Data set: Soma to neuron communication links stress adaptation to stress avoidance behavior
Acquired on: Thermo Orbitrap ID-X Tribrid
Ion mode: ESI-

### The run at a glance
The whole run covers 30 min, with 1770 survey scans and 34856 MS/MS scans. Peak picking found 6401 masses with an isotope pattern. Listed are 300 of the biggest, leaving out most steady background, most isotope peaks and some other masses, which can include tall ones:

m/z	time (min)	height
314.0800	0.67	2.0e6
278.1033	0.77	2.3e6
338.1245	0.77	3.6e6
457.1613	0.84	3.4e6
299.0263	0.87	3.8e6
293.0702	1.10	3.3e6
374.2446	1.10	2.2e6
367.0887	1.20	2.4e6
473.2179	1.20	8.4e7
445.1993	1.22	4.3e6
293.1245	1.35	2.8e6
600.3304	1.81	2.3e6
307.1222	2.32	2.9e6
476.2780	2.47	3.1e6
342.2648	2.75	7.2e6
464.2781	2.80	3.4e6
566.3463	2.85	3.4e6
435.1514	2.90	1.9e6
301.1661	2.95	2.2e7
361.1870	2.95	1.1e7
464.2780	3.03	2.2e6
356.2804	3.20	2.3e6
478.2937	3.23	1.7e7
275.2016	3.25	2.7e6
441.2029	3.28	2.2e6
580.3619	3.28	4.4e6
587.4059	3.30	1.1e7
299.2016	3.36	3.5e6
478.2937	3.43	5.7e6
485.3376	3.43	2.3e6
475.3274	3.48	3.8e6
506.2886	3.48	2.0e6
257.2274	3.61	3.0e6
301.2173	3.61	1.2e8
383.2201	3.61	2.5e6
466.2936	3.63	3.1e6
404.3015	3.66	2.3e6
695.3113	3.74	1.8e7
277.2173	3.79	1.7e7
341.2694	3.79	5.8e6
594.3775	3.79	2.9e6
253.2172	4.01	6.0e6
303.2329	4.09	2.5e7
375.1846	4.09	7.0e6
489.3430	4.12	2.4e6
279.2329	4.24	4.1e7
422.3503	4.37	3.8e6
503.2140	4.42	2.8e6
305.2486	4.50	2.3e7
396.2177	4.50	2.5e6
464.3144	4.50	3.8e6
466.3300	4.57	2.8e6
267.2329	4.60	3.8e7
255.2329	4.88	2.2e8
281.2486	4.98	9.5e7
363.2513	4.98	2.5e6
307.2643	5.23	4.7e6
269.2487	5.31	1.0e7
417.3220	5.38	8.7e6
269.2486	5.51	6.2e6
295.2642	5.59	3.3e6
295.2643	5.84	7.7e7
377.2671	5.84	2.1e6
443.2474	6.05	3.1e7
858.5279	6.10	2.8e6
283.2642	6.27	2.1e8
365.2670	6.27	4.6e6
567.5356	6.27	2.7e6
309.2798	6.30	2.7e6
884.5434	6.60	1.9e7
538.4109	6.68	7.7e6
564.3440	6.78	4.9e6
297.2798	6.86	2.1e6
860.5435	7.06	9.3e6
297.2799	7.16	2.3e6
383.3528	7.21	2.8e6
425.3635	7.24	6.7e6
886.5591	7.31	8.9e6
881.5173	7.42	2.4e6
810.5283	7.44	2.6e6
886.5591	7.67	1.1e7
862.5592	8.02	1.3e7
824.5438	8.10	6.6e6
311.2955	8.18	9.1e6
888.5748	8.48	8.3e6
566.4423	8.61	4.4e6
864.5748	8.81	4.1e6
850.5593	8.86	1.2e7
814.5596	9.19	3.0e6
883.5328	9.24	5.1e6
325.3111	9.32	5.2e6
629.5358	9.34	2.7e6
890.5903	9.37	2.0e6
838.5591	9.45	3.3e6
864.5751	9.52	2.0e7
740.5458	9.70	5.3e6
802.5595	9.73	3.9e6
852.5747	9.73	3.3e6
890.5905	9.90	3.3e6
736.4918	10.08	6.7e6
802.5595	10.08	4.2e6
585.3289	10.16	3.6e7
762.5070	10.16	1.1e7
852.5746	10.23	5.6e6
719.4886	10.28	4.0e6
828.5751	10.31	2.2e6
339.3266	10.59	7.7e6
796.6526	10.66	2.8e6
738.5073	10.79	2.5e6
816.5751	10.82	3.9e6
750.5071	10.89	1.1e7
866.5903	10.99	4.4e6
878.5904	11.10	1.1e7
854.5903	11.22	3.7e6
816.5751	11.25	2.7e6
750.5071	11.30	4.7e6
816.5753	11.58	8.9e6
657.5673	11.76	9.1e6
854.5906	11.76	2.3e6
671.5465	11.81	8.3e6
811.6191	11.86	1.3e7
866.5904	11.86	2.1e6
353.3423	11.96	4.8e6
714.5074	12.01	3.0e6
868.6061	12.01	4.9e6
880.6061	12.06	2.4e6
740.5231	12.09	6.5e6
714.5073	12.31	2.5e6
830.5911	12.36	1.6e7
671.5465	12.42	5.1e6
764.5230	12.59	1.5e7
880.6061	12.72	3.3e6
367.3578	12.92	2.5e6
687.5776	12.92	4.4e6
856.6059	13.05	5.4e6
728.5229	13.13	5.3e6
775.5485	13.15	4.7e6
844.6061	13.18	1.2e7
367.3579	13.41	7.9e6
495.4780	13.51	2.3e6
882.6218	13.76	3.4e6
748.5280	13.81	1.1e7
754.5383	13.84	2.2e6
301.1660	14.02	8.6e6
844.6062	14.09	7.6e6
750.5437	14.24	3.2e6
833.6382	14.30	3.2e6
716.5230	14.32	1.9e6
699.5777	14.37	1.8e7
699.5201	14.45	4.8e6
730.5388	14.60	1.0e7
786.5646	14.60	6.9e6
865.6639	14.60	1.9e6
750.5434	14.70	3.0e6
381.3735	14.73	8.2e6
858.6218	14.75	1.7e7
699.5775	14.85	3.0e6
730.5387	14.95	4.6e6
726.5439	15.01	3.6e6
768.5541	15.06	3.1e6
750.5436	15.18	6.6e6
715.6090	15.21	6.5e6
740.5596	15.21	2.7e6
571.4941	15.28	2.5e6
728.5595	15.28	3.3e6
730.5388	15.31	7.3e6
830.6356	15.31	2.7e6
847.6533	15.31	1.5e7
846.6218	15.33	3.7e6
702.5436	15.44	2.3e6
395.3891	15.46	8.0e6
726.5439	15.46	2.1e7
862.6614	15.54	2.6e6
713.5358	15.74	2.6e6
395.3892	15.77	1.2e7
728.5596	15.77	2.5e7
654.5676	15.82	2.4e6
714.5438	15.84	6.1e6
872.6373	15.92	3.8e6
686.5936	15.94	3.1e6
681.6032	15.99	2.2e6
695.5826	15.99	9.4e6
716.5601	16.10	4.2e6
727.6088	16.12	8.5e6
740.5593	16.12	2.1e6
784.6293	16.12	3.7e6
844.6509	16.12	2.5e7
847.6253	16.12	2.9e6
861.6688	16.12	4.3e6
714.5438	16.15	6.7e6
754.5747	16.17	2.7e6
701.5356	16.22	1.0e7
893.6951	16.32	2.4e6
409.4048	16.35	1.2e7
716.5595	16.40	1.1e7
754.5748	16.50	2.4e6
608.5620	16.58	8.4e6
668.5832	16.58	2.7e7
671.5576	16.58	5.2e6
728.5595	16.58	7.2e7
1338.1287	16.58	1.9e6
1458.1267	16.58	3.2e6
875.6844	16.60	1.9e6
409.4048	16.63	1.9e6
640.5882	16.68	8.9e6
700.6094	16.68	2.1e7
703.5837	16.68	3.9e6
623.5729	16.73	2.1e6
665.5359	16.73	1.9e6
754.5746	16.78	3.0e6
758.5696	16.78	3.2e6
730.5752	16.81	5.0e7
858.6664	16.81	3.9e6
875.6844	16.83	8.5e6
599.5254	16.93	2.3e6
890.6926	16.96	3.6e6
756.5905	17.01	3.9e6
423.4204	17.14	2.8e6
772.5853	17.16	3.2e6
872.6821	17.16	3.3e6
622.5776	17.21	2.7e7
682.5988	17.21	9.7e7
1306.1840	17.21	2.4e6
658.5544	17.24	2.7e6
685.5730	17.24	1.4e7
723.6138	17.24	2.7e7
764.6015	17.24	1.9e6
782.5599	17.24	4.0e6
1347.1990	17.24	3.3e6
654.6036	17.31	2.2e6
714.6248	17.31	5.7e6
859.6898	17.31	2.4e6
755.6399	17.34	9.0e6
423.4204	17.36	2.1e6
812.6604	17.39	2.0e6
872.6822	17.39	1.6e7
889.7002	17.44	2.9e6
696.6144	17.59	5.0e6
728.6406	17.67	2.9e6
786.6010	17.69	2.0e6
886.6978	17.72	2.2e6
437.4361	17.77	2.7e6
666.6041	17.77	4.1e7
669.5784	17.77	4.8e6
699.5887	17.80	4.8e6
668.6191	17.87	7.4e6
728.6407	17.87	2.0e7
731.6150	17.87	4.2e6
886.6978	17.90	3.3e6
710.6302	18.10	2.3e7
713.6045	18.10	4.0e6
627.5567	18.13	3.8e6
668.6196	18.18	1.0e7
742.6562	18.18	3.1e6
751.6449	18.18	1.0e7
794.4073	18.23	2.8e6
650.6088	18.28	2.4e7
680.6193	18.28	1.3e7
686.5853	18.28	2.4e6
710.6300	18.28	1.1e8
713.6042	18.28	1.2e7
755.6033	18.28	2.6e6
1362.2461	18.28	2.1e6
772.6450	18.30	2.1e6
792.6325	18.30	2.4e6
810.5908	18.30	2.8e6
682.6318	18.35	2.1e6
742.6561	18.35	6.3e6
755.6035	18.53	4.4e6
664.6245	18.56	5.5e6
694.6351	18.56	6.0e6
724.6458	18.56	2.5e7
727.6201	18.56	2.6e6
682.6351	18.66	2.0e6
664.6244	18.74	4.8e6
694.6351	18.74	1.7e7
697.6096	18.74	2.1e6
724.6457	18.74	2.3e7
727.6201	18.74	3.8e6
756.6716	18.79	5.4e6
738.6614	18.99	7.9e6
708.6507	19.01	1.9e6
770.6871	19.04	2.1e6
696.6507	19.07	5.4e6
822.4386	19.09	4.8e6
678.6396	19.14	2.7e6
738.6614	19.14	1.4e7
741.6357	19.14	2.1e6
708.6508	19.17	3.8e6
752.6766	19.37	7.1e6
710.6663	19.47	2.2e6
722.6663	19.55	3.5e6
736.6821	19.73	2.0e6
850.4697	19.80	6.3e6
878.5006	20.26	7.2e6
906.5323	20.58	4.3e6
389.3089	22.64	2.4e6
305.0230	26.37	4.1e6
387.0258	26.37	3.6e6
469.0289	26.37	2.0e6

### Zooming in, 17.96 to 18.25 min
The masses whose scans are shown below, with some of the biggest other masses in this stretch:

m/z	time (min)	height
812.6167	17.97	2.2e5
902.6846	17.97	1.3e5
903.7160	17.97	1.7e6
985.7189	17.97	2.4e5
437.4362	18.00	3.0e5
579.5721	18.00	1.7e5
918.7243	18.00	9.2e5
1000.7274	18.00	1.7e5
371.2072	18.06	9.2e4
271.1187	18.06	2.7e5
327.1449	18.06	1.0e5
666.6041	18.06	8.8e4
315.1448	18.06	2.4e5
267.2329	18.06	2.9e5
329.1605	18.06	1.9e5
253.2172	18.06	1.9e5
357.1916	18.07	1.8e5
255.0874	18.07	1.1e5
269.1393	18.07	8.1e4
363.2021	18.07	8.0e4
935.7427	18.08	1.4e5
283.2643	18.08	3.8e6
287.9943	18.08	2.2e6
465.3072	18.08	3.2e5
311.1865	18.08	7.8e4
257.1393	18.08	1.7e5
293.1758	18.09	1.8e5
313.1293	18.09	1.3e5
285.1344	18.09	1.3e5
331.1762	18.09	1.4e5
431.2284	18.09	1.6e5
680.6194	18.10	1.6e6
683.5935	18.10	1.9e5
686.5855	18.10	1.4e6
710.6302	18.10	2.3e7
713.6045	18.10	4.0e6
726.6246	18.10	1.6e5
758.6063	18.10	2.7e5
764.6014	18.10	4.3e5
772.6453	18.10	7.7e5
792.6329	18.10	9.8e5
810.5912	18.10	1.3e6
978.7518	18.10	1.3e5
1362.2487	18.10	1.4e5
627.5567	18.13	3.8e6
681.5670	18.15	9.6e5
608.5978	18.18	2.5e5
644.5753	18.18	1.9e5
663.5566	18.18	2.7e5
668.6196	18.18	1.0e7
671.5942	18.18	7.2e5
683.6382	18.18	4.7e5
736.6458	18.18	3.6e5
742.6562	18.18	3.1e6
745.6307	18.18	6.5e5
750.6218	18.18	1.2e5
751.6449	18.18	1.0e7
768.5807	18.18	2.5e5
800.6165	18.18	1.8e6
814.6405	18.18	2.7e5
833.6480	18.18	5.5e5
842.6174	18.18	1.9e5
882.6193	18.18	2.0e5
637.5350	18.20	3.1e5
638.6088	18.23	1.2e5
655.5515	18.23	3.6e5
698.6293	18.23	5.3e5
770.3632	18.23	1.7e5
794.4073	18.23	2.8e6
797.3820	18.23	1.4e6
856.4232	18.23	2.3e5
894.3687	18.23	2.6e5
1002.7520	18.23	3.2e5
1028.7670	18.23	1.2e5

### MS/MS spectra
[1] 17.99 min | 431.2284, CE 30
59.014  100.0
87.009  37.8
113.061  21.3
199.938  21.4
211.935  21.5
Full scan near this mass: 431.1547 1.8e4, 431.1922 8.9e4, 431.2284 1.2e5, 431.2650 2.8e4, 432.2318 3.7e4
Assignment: Ion formula C21H35O9-; adduct and structure open. A better scan would help confirm this. Confidence 0.98. The spectrum may be mixed.

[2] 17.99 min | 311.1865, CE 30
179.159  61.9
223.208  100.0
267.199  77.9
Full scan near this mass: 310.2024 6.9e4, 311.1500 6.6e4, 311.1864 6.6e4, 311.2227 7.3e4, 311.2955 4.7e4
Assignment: Best ion formula, uncertain: C17H27O5-. The spectrum may be mixed.

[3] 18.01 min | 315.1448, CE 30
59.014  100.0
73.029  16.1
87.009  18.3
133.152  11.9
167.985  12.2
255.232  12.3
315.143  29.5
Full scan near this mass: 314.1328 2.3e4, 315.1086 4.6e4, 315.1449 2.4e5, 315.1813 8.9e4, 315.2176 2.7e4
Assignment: Ion formula C15H23O7-; adduct and structure open. A better scan would help confirm this. Confidence 0.93.

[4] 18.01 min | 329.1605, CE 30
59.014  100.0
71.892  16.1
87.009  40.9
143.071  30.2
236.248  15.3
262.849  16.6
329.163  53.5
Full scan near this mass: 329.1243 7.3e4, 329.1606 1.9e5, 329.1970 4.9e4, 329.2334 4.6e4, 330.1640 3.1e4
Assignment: Formula candidates: C16H25O7-, score 0.81.

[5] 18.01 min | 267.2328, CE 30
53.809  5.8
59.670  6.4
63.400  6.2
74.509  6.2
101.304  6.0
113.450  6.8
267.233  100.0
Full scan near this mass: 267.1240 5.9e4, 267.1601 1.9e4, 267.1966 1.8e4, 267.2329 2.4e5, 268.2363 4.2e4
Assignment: Best ion formula, uncertain: C17H31O2-. A better scan would help confirm this.

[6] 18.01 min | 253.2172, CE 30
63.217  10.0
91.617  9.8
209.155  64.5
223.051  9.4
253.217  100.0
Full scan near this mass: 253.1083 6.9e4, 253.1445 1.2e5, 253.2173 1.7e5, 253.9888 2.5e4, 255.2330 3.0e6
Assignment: Ion formula C16H29O2-; adduct and structure open. A better scan would help confirm this. Confidence 0.98. The spectrum may be mixed.

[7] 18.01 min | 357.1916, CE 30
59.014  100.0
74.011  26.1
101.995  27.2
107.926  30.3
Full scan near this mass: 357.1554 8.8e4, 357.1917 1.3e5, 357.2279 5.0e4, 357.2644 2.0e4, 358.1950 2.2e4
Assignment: Best ion formula, uncertain: C18H29O7-. Confidence 0.89. The spectrum may be mixed.

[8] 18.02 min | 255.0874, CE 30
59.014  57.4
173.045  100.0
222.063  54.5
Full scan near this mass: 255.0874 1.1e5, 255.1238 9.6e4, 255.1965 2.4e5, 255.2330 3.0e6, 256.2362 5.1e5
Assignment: Best ion formula, uncertain: C12H15O6-. Confidence 0.72. The spectrum may be mixed.

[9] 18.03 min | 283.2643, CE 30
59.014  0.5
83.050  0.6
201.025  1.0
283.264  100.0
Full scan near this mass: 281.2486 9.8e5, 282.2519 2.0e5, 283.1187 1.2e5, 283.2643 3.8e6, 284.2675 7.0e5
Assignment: Best ion formula, uncertain: C18H35O2-. Confidence 0.64.

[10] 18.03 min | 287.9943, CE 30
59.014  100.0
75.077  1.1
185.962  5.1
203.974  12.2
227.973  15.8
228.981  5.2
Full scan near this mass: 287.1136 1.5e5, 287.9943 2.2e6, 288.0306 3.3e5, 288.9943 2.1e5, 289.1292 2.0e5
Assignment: Neutral losses: C2H4O2 to 227.973. Formula candidates: C8H8N3O5P2-, score 0.58; C6H11NO8PS-, score 0.21. The first would be C8H9N3O5P2 as [M-H]-.

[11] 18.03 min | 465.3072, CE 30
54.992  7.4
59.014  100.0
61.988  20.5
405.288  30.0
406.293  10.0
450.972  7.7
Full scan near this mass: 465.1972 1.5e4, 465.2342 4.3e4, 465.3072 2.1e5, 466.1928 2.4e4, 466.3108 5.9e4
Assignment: Formula candidates: C24H41N4O5-, score 0.09.

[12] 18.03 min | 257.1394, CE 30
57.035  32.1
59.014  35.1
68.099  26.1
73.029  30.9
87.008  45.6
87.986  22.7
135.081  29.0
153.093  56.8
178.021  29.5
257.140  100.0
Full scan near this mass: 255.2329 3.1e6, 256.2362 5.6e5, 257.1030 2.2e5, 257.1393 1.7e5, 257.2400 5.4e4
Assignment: Ion formula C13H21O5-; adduct and structure open. A better scan would help confirm this. Confidence 0.97. The spectrum may be mixed.

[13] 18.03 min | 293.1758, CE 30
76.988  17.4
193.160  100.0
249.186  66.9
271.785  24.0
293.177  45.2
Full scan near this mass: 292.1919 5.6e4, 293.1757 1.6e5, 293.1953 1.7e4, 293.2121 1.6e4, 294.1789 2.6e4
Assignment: Neutral losses: CO2 to 249.186. Ion C17H25O4-, likely [M-H]- of C17H26O4; structure open. Confidence 0.71.
Ranked candidates for C17H26O4 [M-H]-: CC(C(=O)O)C(=O)OC1(C(C)C)C2CC3CC(C2)CC1C3 9%; CC(C(=O)O)C(=O)OC1(C(C)C)CC2CC1C1CCCC21 3%; none of these 88%

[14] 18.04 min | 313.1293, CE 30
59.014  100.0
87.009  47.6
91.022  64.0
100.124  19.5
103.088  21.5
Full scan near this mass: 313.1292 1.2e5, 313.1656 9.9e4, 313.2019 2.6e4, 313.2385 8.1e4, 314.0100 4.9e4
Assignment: Best ion formula, uncertain: C15H21O7-. Another ion of the same compound would help confirm this. Confidence 0.79. The spectrum may be mixed.

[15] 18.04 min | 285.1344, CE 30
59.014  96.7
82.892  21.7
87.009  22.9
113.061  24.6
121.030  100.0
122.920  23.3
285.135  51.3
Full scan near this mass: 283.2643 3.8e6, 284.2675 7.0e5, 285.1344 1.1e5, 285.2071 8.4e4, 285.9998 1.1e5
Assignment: Best ion formula, uncertain: C14H21O6-. Confidence 0.57. The spectrum may be mixed.

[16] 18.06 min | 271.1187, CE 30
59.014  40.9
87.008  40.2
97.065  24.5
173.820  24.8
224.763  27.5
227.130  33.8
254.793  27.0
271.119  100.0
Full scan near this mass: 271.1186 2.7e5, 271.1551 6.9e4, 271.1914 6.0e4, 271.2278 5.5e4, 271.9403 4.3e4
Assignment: Neutral losses: CO2 to 227.130. Best ion formula, uncertain: C13H19O6-.

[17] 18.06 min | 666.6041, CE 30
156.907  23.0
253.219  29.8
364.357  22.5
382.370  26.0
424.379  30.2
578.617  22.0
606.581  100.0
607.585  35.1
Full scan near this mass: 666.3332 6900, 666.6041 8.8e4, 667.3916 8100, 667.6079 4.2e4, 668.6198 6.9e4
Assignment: A weak lead: Cer 39:1;O2, C39H77NO3, [M+CH3COO]-. Confidence 0.51.

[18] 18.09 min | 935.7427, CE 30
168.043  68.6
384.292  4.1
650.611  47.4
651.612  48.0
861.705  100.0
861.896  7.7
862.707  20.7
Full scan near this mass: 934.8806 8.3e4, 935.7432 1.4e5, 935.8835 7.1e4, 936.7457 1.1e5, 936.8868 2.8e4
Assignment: Best ion formula, uncertain: C51H104N2O10P-. Confidence 0.71.

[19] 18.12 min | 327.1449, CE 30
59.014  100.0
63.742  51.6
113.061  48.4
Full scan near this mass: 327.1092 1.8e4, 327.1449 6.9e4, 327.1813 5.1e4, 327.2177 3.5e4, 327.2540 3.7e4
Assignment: Best ion formula, uncertain: C16H23O7-. A better scan would help confirm this. Confidence 0.89. The spectrum may be mixed.

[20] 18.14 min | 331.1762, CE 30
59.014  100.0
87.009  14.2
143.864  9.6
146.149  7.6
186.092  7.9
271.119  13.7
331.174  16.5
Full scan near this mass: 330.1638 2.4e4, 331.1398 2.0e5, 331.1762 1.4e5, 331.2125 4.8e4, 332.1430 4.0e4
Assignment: Ion formula C16H27O7-; adduct and structure open. Confidence 0.98.

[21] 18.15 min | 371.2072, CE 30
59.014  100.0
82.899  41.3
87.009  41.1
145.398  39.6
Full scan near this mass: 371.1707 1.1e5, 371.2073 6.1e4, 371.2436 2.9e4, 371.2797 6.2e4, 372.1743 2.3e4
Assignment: Ion formula C19H31O7-; adduct and structure open. Confidence 0.97. The spectrum may be mixed.

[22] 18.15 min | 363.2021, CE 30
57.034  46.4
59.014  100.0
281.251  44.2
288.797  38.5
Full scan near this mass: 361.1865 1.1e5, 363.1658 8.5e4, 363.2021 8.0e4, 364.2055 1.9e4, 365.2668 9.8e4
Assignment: Ion formula C17H31O8-; adduct and structure open. Confidence 0.90.

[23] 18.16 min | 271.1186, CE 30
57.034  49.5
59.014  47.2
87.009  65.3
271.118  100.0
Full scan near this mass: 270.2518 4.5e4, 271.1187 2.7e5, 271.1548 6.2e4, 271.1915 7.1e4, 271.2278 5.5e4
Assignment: Ion formula C13H19O6-; adduct and structure open. Confidence 0.99.

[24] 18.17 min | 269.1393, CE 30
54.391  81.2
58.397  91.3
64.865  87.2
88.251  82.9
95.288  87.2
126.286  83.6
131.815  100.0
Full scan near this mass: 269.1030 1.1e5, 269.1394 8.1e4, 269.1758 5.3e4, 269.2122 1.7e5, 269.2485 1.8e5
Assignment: Best ion formula, uncertain: C14H21O5-. A better scan would help confirm this. The spectrum may be mixed.

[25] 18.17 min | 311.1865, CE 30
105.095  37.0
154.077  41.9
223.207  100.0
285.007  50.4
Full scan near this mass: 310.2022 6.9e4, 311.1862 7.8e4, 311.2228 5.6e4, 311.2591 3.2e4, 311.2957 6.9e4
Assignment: Ion formula C17H27O5-; adduct and structure open. A better scan would help confirm this. The spectrum may be mixed.

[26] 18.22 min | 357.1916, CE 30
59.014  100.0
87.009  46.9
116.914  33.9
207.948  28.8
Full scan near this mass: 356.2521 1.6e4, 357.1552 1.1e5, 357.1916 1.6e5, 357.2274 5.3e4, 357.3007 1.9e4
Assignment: Ion formula C18H29O7-; adduct and structure open. Confidence 0.92.

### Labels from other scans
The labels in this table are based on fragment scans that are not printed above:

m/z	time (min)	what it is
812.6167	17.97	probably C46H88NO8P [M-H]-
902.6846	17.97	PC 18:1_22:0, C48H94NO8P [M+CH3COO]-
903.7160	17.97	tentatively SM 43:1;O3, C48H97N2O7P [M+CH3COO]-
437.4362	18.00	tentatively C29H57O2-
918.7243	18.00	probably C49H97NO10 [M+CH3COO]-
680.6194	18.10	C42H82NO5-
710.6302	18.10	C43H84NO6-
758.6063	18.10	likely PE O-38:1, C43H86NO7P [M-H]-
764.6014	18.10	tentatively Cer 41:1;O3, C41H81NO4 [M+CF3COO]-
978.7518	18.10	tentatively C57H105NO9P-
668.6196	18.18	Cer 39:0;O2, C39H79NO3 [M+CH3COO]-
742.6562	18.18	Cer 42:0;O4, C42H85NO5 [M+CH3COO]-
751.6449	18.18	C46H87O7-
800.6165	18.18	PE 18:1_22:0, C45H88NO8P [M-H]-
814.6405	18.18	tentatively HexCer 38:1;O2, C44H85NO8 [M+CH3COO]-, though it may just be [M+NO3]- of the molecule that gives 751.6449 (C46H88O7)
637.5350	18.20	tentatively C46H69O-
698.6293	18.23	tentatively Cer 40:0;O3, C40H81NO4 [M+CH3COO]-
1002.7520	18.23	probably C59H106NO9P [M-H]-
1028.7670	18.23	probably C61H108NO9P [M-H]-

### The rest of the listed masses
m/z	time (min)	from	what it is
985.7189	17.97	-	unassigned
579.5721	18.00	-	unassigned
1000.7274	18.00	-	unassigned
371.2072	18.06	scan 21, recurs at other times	C19H31O7- (the spectrum may be mixed) (perhaps background, or a peak's tail)
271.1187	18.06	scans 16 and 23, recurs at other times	tentatively C13H19O6- (perhaps background, or a peak's tail)
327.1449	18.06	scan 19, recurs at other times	tentatively C16H23O7- (the spectrum may be mixed) (perhaps background, or a peak's tail)
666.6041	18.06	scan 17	tentatively Cer 39:1;O2, C39H77NO3 [M+CH3COO]-
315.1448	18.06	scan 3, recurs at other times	probably C15H23O7- (perhaps background, or a peak's tail)
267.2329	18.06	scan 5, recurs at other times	tentatively C17H31O2- (perhaps background, or a peak's tail)
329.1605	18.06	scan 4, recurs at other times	unassigned (perhaps background, or a peak's tail)
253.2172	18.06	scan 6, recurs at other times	probably C16H29O2- (the spectrum may be mixed) (perhaps background, or a peak's tail)
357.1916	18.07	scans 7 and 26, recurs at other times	tentatively C18H29O7- (the spectrum may be mixed) (perhaps background, or a peak's tail)
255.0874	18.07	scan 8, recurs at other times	tentatively C12H15O6- (the spectrum may be mixed) (perhaps background, or a peak's tail)
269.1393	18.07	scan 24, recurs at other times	tentatively C14H21O5- (the spectrum may be mixed) (perhaps background, or a peak's tail)
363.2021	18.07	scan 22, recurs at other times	C17H31O8- (perhaps background, or a peak's tail)
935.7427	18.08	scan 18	tentatively C51H104N2O10P-
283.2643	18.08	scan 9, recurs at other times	tentatively C18H35O2- (perhaps background, or a peak's tail)
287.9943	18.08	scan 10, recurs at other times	unassigned (perhaps background, or a peak's tail)
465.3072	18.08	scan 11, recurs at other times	unassigned (perhaps background, or a peak's tail)
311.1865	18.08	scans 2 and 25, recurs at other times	tentatively C17H27O5- (the spectrum may be mixed) (perhaps background, or a peak's tail)
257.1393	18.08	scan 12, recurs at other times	probably C13H21O5- (the spectrum may be mixed) (perhaps background, or a peak's tail)
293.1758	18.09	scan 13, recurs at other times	probably C17H26O4 [M-H]- (perhaps background, or a peak's tail)
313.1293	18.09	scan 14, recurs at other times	tentatively C15H21O7- (the spectrum may be mixed) (perhaps background, or a peak's tail)
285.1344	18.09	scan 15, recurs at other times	tentatively C14H21O6- (the spectrum may be mixed) (perhaps background, or a peak's tail)
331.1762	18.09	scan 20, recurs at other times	C16H27O7- (perhaps background, or a peak's tail)
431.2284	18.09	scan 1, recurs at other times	probably C21H35O9- (the spectrum may be mixed) (perhaps background, or a peak's tail)
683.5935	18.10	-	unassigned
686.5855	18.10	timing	probably [M+Cl]- of the molecule that gives 764.6014 (tentatively Cer 41:1;O3)
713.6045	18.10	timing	probably [M+NO3]- of the molecule that gives 764.6014 (tentatively Cer 41:1;O3)
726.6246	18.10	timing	probably [M+HCOO]- of the molecule that gives 680.6194 (C42H83NO5)
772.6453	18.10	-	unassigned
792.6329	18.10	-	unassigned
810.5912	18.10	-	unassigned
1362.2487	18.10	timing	probably [2M-H]- of the molecule that gives 680.6194 (C42H83NO5)
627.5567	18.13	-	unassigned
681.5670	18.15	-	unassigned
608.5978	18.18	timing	probably [M-H]- of the molecule that gives 668.6196 (Cer 39:0;O2)
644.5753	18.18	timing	probably [M+Cl]- of the molecule that gives 668.6196 (Cer 39:0;O2)
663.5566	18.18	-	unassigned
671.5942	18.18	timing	probably [M+NO3]- of the molecule that gives 668.6196 (Cer 39:0;O2)
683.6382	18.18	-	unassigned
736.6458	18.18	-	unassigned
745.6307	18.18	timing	probably [M+NO3]- of the molecule that gives 742.6562 (Cer 42:0;O4)
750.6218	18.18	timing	probably [M-H+HCOONa]- of the molecule that gives 742.6562 (Cer 42:0;O4)
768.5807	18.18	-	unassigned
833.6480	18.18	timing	probably [M-H+CH3COONa]- of the molecule that gives 751.6449 (C46H88O7)
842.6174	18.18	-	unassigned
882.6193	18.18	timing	probably [M-H+CH3COONa]- of the molecule that gives 800.6165 (PE 18:1_22:0)
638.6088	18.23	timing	probably [M-H]- of the molecule that gives 698.6293 (tentatively Cer 40:0;O3)
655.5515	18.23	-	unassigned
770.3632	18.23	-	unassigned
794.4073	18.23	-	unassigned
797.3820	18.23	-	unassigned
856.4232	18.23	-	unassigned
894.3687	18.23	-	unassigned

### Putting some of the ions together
- At 18.10 min, 3 masses probably come from one molecule, tentatively Cer 41:1;O3 (C41H81NO4): 764.6014 [M+CF3COO]-, 686.5855 [M+Cl]- and 713.6045 [M+NO3]-.
- At 18.10 min, 3 masses probably come from one molecule, C42H83NO5: 680.6194 [M-H]-, 726.6246 [M+HCOO]- and 1362.2487 [2M-H]-.
- At 18.18 min, 4 masses probably come from one molecule, Cer 39:0;O2 (C39H79NO3): 668.6196 [M+CH3COO]-, 608.5978 [M-H]-, 644.5753 [M+Cl]- and 671.5942 [M+NO3]-.
- At 18.18 min, 3 masses probably come from one molecule, Cer 42:0;O4 (C42H85NO5): 742.6562 [M+CH3COO]-, 745.6307 [M+NO3]- and 750.6218 [M-H+HCOONa]-.
- At 18.18 min, 2 masses probably come from one molecule, PE 18:1_22:0 (C45H88NO8P): 800.6165 [M-H]- and 882.6193 [M-H+CH3COONa]-.
- At 18.18 min, 2 masses probably come from one molecule, C46H88O7: 751.6449 [M-H]- and 833.6480 [M-H+CH3COONa]-.
- At 18.23 min, 2 masses probably come from one molecule, tentatively Cer 40:0;O3 (C40H81NO4): 698.6293 [M+CH3COO]- and 638.6088 [M-H]-.